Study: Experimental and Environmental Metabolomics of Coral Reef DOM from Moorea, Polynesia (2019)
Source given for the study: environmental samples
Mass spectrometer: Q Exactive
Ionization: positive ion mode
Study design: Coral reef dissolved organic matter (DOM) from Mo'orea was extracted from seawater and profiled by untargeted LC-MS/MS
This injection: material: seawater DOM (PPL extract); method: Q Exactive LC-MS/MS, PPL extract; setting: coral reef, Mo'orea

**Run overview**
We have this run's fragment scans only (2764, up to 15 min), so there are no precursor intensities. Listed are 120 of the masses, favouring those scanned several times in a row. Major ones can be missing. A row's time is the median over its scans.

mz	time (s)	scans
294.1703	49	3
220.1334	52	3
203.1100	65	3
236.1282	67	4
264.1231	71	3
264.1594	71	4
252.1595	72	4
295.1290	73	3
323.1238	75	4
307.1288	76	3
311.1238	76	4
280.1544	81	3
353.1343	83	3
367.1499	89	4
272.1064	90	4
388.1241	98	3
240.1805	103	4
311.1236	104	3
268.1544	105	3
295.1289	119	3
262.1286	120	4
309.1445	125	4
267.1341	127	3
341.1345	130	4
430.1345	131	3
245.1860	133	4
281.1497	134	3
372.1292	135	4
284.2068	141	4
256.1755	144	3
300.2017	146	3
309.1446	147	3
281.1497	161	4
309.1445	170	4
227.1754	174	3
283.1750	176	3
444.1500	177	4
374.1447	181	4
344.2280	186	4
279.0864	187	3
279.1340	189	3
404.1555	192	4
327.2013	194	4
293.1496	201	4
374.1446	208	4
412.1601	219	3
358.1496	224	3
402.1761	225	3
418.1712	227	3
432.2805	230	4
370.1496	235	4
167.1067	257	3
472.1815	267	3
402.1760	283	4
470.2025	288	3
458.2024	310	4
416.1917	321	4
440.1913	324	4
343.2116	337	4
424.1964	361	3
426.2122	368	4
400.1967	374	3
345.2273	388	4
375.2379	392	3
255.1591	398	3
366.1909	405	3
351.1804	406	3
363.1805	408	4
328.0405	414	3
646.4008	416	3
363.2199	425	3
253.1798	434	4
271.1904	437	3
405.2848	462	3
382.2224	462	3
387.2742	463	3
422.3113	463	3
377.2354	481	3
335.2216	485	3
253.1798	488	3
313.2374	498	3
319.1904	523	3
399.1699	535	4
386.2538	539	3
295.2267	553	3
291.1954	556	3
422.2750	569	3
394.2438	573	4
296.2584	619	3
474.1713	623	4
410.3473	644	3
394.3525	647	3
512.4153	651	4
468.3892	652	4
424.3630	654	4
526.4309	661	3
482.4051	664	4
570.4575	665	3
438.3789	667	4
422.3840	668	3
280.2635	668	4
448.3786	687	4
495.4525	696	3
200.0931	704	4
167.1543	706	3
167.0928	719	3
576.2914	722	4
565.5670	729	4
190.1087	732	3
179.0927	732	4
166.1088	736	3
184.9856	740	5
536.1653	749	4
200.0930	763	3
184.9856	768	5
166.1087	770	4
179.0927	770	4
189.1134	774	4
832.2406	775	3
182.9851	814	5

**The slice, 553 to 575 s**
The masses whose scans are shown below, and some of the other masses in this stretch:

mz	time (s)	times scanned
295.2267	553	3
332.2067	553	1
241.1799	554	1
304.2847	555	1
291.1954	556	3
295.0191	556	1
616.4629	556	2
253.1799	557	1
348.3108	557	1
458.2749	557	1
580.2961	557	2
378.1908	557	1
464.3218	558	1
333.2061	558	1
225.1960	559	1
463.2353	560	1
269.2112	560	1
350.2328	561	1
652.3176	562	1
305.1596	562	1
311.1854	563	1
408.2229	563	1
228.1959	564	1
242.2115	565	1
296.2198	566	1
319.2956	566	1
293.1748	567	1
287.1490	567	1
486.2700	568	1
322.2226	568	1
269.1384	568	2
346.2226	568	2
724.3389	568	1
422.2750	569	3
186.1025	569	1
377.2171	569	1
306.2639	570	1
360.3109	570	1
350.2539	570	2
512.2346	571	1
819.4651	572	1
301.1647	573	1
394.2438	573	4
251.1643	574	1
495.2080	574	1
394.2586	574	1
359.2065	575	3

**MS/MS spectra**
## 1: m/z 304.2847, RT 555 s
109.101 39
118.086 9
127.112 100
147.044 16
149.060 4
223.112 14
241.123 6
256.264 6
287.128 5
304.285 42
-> Ion C17H38NO3+, likely [M+NH4]+ of C17H34O3; structure open. (p = 0.82).
Peak formulas, by exact mass:
109.101 C8H13+
127.112 C8H15O+
256.264 C16H34NO+ (CH4O2 lost)
304.285 C17H38NO3+ (precursor)

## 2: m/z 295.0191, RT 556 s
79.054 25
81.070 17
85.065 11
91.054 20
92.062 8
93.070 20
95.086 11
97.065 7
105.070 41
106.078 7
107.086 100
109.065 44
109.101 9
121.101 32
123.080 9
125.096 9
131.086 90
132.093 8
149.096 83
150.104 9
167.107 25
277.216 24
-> By mass alone: 93.070 C7H9+, 91.054 C7H7+, 85.065 C5H9O+, 81.070 C6H9+, 79.054 C6H7+. Often a marker: 91.054 (benzyl or tropylium); isomers are possible. No formula scored well. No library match.

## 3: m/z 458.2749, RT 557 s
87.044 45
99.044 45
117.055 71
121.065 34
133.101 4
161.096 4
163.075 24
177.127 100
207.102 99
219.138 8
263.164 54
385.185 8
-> Ion C23H40NO8+, likely [M+NH4]+ of C23H36O8; structure open. (p = 1.00). Class: Benzene and substituted derivatives.
Peak formulas, by exact mass:
87.044 C4H7O2+
99.044 C5H7O2+
117.055 C5H9O3+
121.065 C8H9O+
133.101 C10H13+
161.096 C11H13O+
163.075 C10H11O2+
177.127 C12H17O+
207.102 C12H15O3+
219.138 C14H19O2+
263.164 C16H23O3+
385.185 C19H29O8+ (C4H11N lost)

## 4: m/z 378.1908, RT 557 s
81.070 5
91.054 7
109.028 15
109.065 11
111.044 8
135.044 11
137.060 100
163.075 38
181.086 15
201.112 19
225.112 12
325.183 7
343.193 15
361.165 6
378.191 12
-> [M+NH4]+ of C20H24O6; best candidate, uncertain: Dibenzo-18-crown-6, c1ccc2c(c1)OCCOCCOc1ccccc1OCCOCCO2. (p = 0.67). Class: Organooxygen compounds.
Possible structures for C20H24O6 [M+NH4]+ (probability):
Dibenzo-18-crown-6, c1ccc2c(c1)OCCOCCOc1ccccc1OCCOCCO2 0.67
c1ccc2c(c1)OCCOCCOCCOc1ccccc1OCCO2 0.07
other 0.26
Peak formulas, by exact mass:
81.070 C6H9+
91.054 C7H7+
109.028 C6H5O2+
109.065 C7H9O+
111.044 C6H7O2+
135.044 C8H7O2+
137.060 C8H9O2+
163.075 C10H11O2+
181.086 C10H13O3+
201.112 C10H17O4+
225.112 C12H17O4+
361.165 C20H25O6+ (NH3 lost)
378.191 C20H28NO6+ (precursor)

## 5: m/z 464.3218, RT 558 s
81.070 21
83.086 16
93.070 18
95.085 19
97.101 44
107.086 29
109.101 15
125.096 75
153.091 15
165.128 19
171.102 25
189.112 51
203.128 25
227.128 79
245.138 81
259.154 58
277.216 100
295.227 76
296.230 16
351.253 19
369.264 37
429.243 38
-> By mass alone: 171.102 C9H15O3+, 165.128 C11H17O+, 153.091 C9H13O2+, 125.096 C8H13O+, 109.101 C8H13+, 107.086 C8H11+, 97.101 C7H13+, 95.085 C7H11+, 93.070 C7H9+, 83.086 C6H11+, 81.070 C6H9+. Ranked ion formulas (unconfirmed): C23H46NO8+ 0.32. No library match.

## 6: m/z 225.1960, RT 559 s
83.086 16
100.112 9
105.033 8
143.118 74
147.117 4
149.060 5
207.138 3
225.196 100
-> Ion C13H25N2O+, likely [M+H]+ of C13H24N2O; structure open. (p = 0.89).
Peak formulas, by exact mass:
83.086 C6H11+
100.112 C6H14N+
105.033 C7H5O+
143.118 C7H15N2O+ (C6H10 lost)
147.117 C11H15+
225.196 C13H25N2O+ (precursor)

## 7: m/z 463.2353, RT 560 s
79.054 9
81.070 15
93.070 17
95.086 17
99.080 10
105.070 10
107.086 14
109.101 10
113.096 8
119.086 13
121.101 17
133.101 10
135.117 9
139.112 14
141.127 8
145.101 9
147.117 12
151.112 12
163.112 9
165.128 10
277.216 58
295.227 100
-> By mass alone: 165.128 C11H17O+, 163.112 C11H15O+, 151.112 C10H15O+, 147.117 C11H15+, 145.101 C11H13+, 141.127 C9H17O+, 139.112 C9H15O+, 135.117 C10H15+, 133.101 C10H13+, 121.101 C9H13+, 119.086 C9H11+, 113.096 C7H13O+, 109.101 C8H13+, 107.086 C8H11+, 105.070 C8H9+, 99.080 C6H11O+, 95.086 C7H11+, 93.070 C7H9+, 81.070 C6H9+, 79.054 C6H7+. No formula scored well. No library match.

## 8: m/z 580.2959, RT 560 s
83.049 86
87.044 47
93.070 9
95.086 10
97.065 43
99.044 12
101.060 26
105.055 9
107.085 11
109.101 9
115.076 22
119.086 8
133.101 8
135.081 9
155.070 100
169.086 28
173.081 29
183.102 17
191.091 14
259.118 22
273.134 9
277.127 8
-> Ion C26H46NO13+, likely [M+NH4]+ of C26H42O13; structure open. (p = 0.77).
Peak formulas, by exact mass:
83.049 C5H7O+
87.044 C4H7O2+
93.070 C7H9+
95.086 C7H11+
97.065 C6H9O+
99.044 C5H7O2+
101.060 C5H9O2+
105.055 C4H9O3+
107.085 C8H11+
109.101 C8H13+
115.076 C6H11O2+
119.086 C9H11+
133.101 C10H13+
135.081 C9H11O+
155.070 C8H11O3+
169.086 C9H13O3+
173.081 C8H13O4+
183.102 C10H15O3+
191.091 C8H15O5+
259.118 C12H19O6+
273.134 C13H21O6+
277.127 C12H21O7+

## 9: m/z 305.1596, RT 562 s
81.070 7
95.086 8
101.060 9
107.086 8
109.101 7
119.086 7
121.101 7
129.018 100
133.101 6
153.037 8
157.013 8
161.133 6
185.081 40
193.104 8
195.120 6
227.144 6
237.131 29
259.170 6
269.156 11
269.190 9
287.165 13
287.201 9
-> Ion C14H25O7+, likely [M+H]+ of C14H24O7; structure open. (p = 0.95). Class: Carboxylic acids and derivatives.
Peak formulas, by exact mass:
81.070 C6H9+
95.086 C7H11+
101.060 C5H9O2+
107.086 C8H11+
109.101 C8H13+
119.086 C9H11+
121.101 C9H13+
129.018 C5H5O4+
133.101 C10H13+
157.013 C6H5O5+
161.133 C12H17+
185.081 C9H13O4+

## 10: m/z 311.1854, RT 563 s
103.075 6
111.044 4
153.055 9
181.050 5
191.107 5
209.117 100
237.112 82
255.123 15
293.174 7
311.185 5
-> Ion C17H27O5+, likely [M+H]+ of C17H26O5; structure open. (p = 0.83).
Peak formulas, by exact mass:
103.075 C5H11O2+
111.044 C6H7O2+
153.055 C8H9O3+
181.050 C9H9O4+
191.107 C12H15O2+
209.117 C12H17O3+
237.112 C13H17O4+ (C4H10O lost)
255.123 C13H19O5+ (C4H8 lost)
293.174 C17H25O4+ (H2O lost)
311.185 C17H27O5+ (precursor)

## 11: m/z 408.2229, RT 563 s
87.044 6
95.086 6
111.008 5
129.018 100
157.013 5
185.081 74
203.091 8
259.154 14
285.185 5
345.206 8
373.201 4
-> Ion C18H34NO9+, likely [M+NH4]+ of C18H30O9; structure open. (p = 0.96). Class: Carboxylic acids and derivatives.
Peak formulas, by exact mass:
87.044 C4H7O2+
95.086 C7H11+
111.008 C5H3O3+
129.018 C5H5O4+
157.013 C6H5O5+
185.081 C9H13O4+
203.091 C9H15O5+
259.154 C13H23O5+

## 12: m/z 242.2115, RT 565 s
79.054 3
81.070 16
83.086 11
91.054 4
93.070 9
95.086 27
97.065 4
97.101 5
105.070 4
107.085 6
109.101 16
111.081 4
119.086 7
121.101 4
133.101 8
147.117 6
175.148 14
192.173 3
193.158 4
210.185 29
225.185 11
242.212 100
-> Ion formula C14H28NO2+; adduct and structure open. (p = 1.00).
Peak formulas, by exact mass:
79.054 C6H7+
81.070 C6H9+
83.086 C6H11+
91.054 C7H7+
93.070 C7H9+
95.086 C7H11+
97.065 C6H9O+
97.101 C7H13+
105.070 C8H9+
107.085 C8H11+
109.101 C8H13+
111.081 C7H11O+
119.086 C9H11+
121.101 C9H13+
133.101 C10H13+
147.117 C11H15+
175.148 C13H19+
193.158 C13H21O+
210.185 C13H24NO+ (CH4O lost)
225.185 C14H25O2+ (NH3 lost)
242.212 C14H28NO2+ (precursor)

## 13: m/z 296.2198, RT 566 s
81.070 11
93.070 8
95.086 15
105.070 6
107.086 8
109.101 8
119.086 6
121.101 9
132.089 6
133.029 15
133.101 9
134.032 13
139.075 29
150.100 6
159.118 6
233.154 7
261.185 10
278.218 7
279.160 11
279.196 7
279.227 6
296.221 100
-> By mass alone: 95.086 C7H11+, 93.070 C7H9+, 81.070 C6H9+. No formula scored well. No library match.

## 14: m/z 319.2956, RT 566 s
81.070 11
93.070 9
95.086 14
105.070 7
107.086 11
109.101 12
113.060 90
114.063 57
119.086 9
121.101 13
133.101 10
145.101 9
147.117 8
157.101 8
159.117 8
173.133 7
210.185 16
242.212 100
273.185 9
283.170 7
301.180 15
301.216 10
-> Ion formula C17H39N2O3+; adduct and structure open. This ion alone may not settle the call. (p = 0.91).
Peak formulas, by exact mass:
81.070 C6H9+
93.070 C7H9+
95.086 C7H11+
105.070 C8H9+
107.086 C8H11+
109.101 C8H13+
113.060 C6H9O2+
119.086 C9H11+
121.101 C9H13+
133.101 C10H13+
145.101 C11H13+
147.117 C11H15+
159.117 C12H15+
173.133 C13H17+
242.212 C14H28NO2+

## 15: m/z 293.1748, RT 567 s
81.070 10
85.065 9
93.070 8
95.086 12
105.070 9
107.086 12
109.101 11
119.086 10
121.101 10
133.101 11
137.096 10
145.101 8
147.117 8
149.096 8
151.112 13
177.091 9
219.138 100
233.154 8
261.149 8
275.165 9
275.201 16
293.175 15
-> Ion formula C17H25O4+; adduct and structure open. (p = 1.00).
Peak formulas, by exact mass:
81.070 C6H9+
85.065 C5H9O+
93.070 C7H9+
95.086 C7H11+
105.070 C8H9+
107.086 C8H11+
109.101 C8H13+
119.086 C9H11+
121.101 C9H13+
133.101 C10H13+
137.096 C9H13O+
145.101 C11H13+
147.117 C11H15+
149.096 C10H13O+
151.112 C10H15O+
177.091 C11H13O2+
219.138 C14H19O2+ (C3H6O2 lost)
233.154 C15H21O2+ (C2H4O2 lost)
261.149 C16H21O3+ (CH4O lost)
275.165 C17H23O3+ (H2O lost)
293.175 C17H25O4+ (precursor)

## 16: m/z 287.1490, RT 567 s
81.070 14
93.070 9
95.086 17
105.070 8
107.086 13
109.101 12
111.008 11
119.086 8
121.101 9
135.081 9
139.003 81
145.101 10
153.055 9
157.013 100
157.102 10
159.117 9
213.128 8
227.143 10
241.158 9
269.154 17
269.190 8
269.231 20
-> Ion C14H23O6+, likely [M+H]+ of C14H22O6; structure open. A better scan would help confirm this. (p = 0.88).
Peak formulas, by exact mass:
81.070 C6H9+
93.070 C7H9+
95.086 C7H11+
105.070 C8H9+
107.086 C8H11+
109.101 C8H13+
111.008 C5H3O3+
119.086 C9H11+
121.101 C9H13+
135.081 C9H11O+
145.101 C11H13+
153.055 C8H9O3+
157.013 C6H5O5+
157.102 C12H13+
159.117 C12H15+

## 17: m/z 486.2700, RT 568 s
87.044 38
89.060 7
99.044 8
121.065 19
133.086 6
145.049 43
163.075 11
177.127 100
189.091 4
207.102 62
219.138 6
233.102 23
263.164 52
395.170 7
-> Ion C24H40NO9+, likely [M+NH4]+ of C24H36O9; structure open. (p = 0.95). Class: Benzene and substituted derivatives.
Possible structures for C24H36O9 [M+NH4]+ (probability):
Cc1cc(CCC(=O)OCCOCCOCCOC(=O)CCC(=O)O)cc(C(C)(C)C)c1O (in silico) 0.17
other 0.83
Peak formulas, by exact mass:
87.044 C4H7O2+
89.060 C4H9O2+
99.044 C5H7O2+
121.065 C8H9O+
133.086 C6H13O3+
145.049 C6H9O4+
163.075 C10H11O2+
177.127 C12H17O+
189.091 C12H13O2+
207.102 C12H15O3+
219.138 C14H19O2+
233.102 C10H17O6+
263.164 C16H23O3+

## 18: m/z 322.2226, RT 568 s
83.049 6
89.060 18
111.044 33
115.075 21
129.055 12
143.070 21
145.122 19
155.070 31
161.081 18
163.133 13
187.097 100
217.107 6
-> Ion formula C15H32NO6+; adduct and structure open. (p = 1.00).
Peak formulas, by exact mass:
83.049 C5H7O+
89.060 C4H9O2+
111.044 C6H7O2+
115.075 C6H11O2+
129.055 C6H9O3+
143.070 C7H11O3+
145.122 C8H17O2+
155.070 C8H11O3+
161.081 C7H13O4+
163.133 C8H19O3+

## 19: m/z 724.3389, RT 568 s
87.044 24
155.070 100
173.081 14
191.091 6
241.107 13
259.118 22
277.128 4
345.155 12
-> Ion C32H54NO17+, likely [M+NH4]+ of C32H50O17; structure open. (p = 1.00). Class: Carboxylic acids and derivatives.
Possible structures for C32H50O17 [M+NH4]+ (probability):
CC(O)CC(=O)OC(C)CC(=O)OC(C)CC(=O)OC(C)CC(=O)OC(C)CC(=O)OC(C)CC(=O)OC(C)CC(=O)OC(C)CC(=O)O (in silico) 0.24
other 0.76
Peak formulas, by exact mass:
87.044 C4H7O2+
155.070 C8H11O3+
173.081 C8H13O4+
191.091 C8H15O5+
241.107 C12H17O5+
259.118 C12H19O6+
277.128 C12H21O7+
345.155 C16H25O8+

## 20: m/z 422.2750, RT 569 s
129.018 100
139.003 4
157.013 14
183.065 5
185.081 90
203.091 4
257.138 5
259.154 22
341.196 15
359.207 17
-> Ion C20H40NO8+, likely [M+NH4]+ of C20H36O8; structure open. (p = 0.99). Class: Carboxylic acids and derivatives.
Peak formulas, by exact mass:
129.018 C5H5O4+
157.013 C6H5O5+
183.065 C9H11O4+
185.081 C9H13O4+
203.091 C9H15O5+
259.154 C13H23O5+
341.196 C18H29O6+
359.207 C18H31O7+

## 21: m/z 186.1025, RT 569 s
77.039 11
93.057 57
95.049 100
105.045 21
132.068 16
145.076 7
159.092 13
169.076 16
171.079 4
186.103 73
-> Ion C11H12N3+, likely [M+H]+ of C11H11N3; structure open. (p = 0.88).
Peak formulas, by exact mass:
77.039 C6H5+
93.057 C6H7N+•
105.045 C6H5N2+ (C5H7N lost)
132.068 C8H8N2+•
145.076 C9H9N2+ (C2H3N lost)
159.092 C10H11N2+ (HCN lost)
169.076 C11H9N2+ (NH3 lost)
186.103 C11H12N3+ (precursor)

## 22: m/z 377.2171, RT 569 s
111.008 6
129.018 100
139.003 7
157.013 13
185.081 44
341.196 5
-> Ion C18H33O8+, likely [M+H]+ of C18H32O8; structure open. (p = 1.00). Class: Carboxylic acids and derivatives.
Peak formulas, by exact mass:
111.008 C5H3O3+
129.018 C5H5O4+
157.013 C6H5O5+
185.081 C9H13O4+
341.196 C18H29O6+ (2 H2O lost)

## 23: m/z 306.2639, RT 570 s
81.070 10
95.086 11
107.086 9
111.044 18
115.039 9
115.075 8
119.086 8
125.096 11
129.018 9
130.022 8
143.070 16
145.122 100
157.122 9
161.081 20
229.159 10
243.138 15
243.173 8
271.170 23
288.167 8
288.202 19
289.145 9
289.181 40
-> Ion formula probably C16H36NO4+. (p = 0.89).
Peak formulas, by exact mass:
81.070 C6H9+
95.086 C7H11+
107.086 C8H11+
111.044 C6H7O2+
115.039 C5H7O3+
115.075 C6H11O2+
119.086 C9H11+
125.096 C8H13O+
143.070 C7H11O3+
145.122 C8H17O2+
157.122 C9H17O2+
161.081 C7H13O4+

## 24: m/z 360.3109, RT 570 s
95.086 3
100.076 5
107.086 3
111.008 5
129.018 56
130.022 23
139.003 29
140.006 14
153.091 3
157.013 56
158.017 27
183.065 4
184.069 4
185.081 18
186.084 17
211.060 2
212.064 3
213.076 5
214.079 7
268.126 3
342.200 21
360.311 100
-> Ion formula probably C20H42NO4+.

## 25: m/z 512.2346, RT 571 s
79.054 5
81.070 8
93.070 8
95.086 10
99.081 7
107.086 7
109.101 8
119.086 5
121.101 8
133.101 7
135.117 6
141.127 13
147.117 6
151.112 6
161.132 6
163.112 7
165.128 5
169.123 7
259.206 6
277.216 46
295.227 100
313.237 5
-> Ranked ion formulas (unconfirmed): C21H38NO13+ 0.66; C22H42NO8S2+ 0.09. If right, neutral C21H34O13, [M+NH4]+. Under C21H38NO13+: fragments: 313.237 C18H33O4+, 295.227 C18H31O3+, 277.216 C18H29O2+, 259.206 C18H27O+, 169.123 C10H17O2+, 165.128 C11H17O+, 163.112 C11H15O+, 161.132 C12H17+, 151.112 C10H15O+, 147.117 C11H15+, 141.127 C9H17O+, 135.117 C10H15+, 133.101 C10H13+, 121.101 C9H13+, 119.086 C9H11+, 109.101 C8H13+, 107.086 C8H11+, 99.081 C6H11O+, 95.086 C7H11+, 93.070 C7H9+, 81.070 C6H9+, 79.054 C6H7+. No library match.

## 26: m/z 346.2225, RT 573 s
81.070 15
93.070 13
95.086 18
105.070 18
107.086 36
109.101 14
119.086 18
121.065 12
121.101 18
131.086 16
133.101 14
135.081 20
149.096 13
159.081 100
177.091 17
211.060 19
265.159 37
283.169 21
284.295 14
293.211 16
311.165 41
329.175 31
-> Ion C17H32NO6+, likely [M+NH4]+ of C17H28O6; structure open. A better scan would help confirm this. (p = 0.87).
Peak formulas, by exact mass:
81.070 C6H9+
93.070 C7H9+
95.086 C7H11+
105.070 C8H9+
107.086 C8H11+
109.101 C8H13+
119.086 C9H11+
121.065 C8H9O+
121.101 C9H13+
131.086 C10H11+
133.101 C10H13+
135.081 C9H11O+
149.096 C10H13O+
159.081 C11H11O+
177.091 C11H13O2+

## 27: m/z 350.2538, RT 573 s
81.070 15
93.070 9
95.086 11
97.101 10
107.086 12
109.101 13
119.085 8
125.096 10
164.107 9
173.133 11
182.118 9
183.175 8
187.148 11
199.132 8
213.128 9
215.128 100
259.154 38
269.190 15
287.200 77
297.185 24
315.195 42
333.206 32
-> Ion formula probably C17H36NO6+. This ion alone may not settle the call. Much of the strong signal is not assigned to this ion.

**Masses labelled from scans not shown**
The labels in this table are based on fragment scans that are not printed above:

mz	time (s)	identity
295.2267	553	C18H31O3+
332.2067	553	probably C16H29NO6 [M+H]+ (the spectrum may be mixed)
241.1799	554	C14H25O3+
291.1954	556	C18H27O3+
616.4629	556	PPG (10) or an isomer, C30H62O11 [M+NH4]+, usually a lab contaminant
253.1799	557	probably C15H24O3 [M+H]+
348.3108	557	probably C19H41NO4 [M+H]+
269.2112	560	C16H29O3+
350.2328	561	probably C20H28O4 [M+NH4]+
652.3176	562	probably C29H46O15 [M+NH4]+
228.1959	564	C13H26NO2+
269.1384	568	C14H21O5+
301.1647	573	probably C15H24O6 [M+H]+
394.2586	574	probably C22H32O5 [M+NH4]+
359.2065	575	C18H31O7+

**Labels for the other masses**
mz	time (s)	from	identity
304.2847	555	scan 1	probably C17H34O3 [M+NH4]+
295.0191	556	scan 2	unassigned
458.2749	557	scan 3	probably C23H36O8 [M+NH4]+
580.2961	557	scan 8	probably C26H42O13 [M+NH4]+
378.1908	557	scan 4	tentatively Dibenzo-18-crown-6, C20H24O6 [M+NH4]+, usually a lab contaminant
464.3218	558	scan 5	unassigned
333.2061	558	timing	probably [M+H]+ of the molecule that gives 350.2328 (C20H28O4)
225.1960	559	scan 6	probably C13H24N2O [M+H]+
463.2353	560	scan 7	unassigned
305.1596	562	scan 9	probably C14H24O7 [M+H]+
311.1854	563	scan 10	probably C17H26O5 [M+H]+
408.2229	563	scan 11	probably C18H30O9 [M+NH4]+
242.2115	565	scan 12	C14H28NO2+
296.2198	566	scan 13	unassigned
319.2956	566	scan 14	probably C17H39N2O3+
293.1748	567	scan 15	C17H25O4+
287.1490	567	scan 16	probably C14H22O6 [M+H]+
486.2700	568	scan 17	probably C24H36O9 [M+NH4]+
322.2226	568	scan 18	C15H32NO6+
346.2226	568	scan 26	probably C17H28O6 [M+NH4]+
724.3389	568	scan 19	probably C32H50O17 [M+NH4]+
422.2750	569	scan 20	probably C20H36O8 [M+NH4]+
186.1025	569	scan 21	probably C11H11N3 [M+H]+
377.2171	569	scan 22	probably C18H32O8 [M+H]+
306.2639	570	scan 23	tentatively C16H36NO4+
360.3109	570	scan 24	tentatively C20H42NO4+
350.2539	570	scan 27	tentatively C17H36NO6+ (the spectrum may be mixed)
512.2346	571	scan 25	unassigned
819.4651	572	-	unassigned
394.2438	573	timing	probably [M+NH4]+ of the molecule that gives 377.2171 (C18H32O8)
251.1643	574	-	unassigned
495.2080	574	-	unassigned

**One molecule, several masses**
- At 561 s, 2 masses probably come from one molecule, C20H28O4: 350.2328 [M+NH4]+ and 333.2061 [M+H]+.
- At 569 s, 2 masses probably come from one molecule, C18H32O8: 377.2171 [M+H]+ and 394.2438 [M+NH4]+.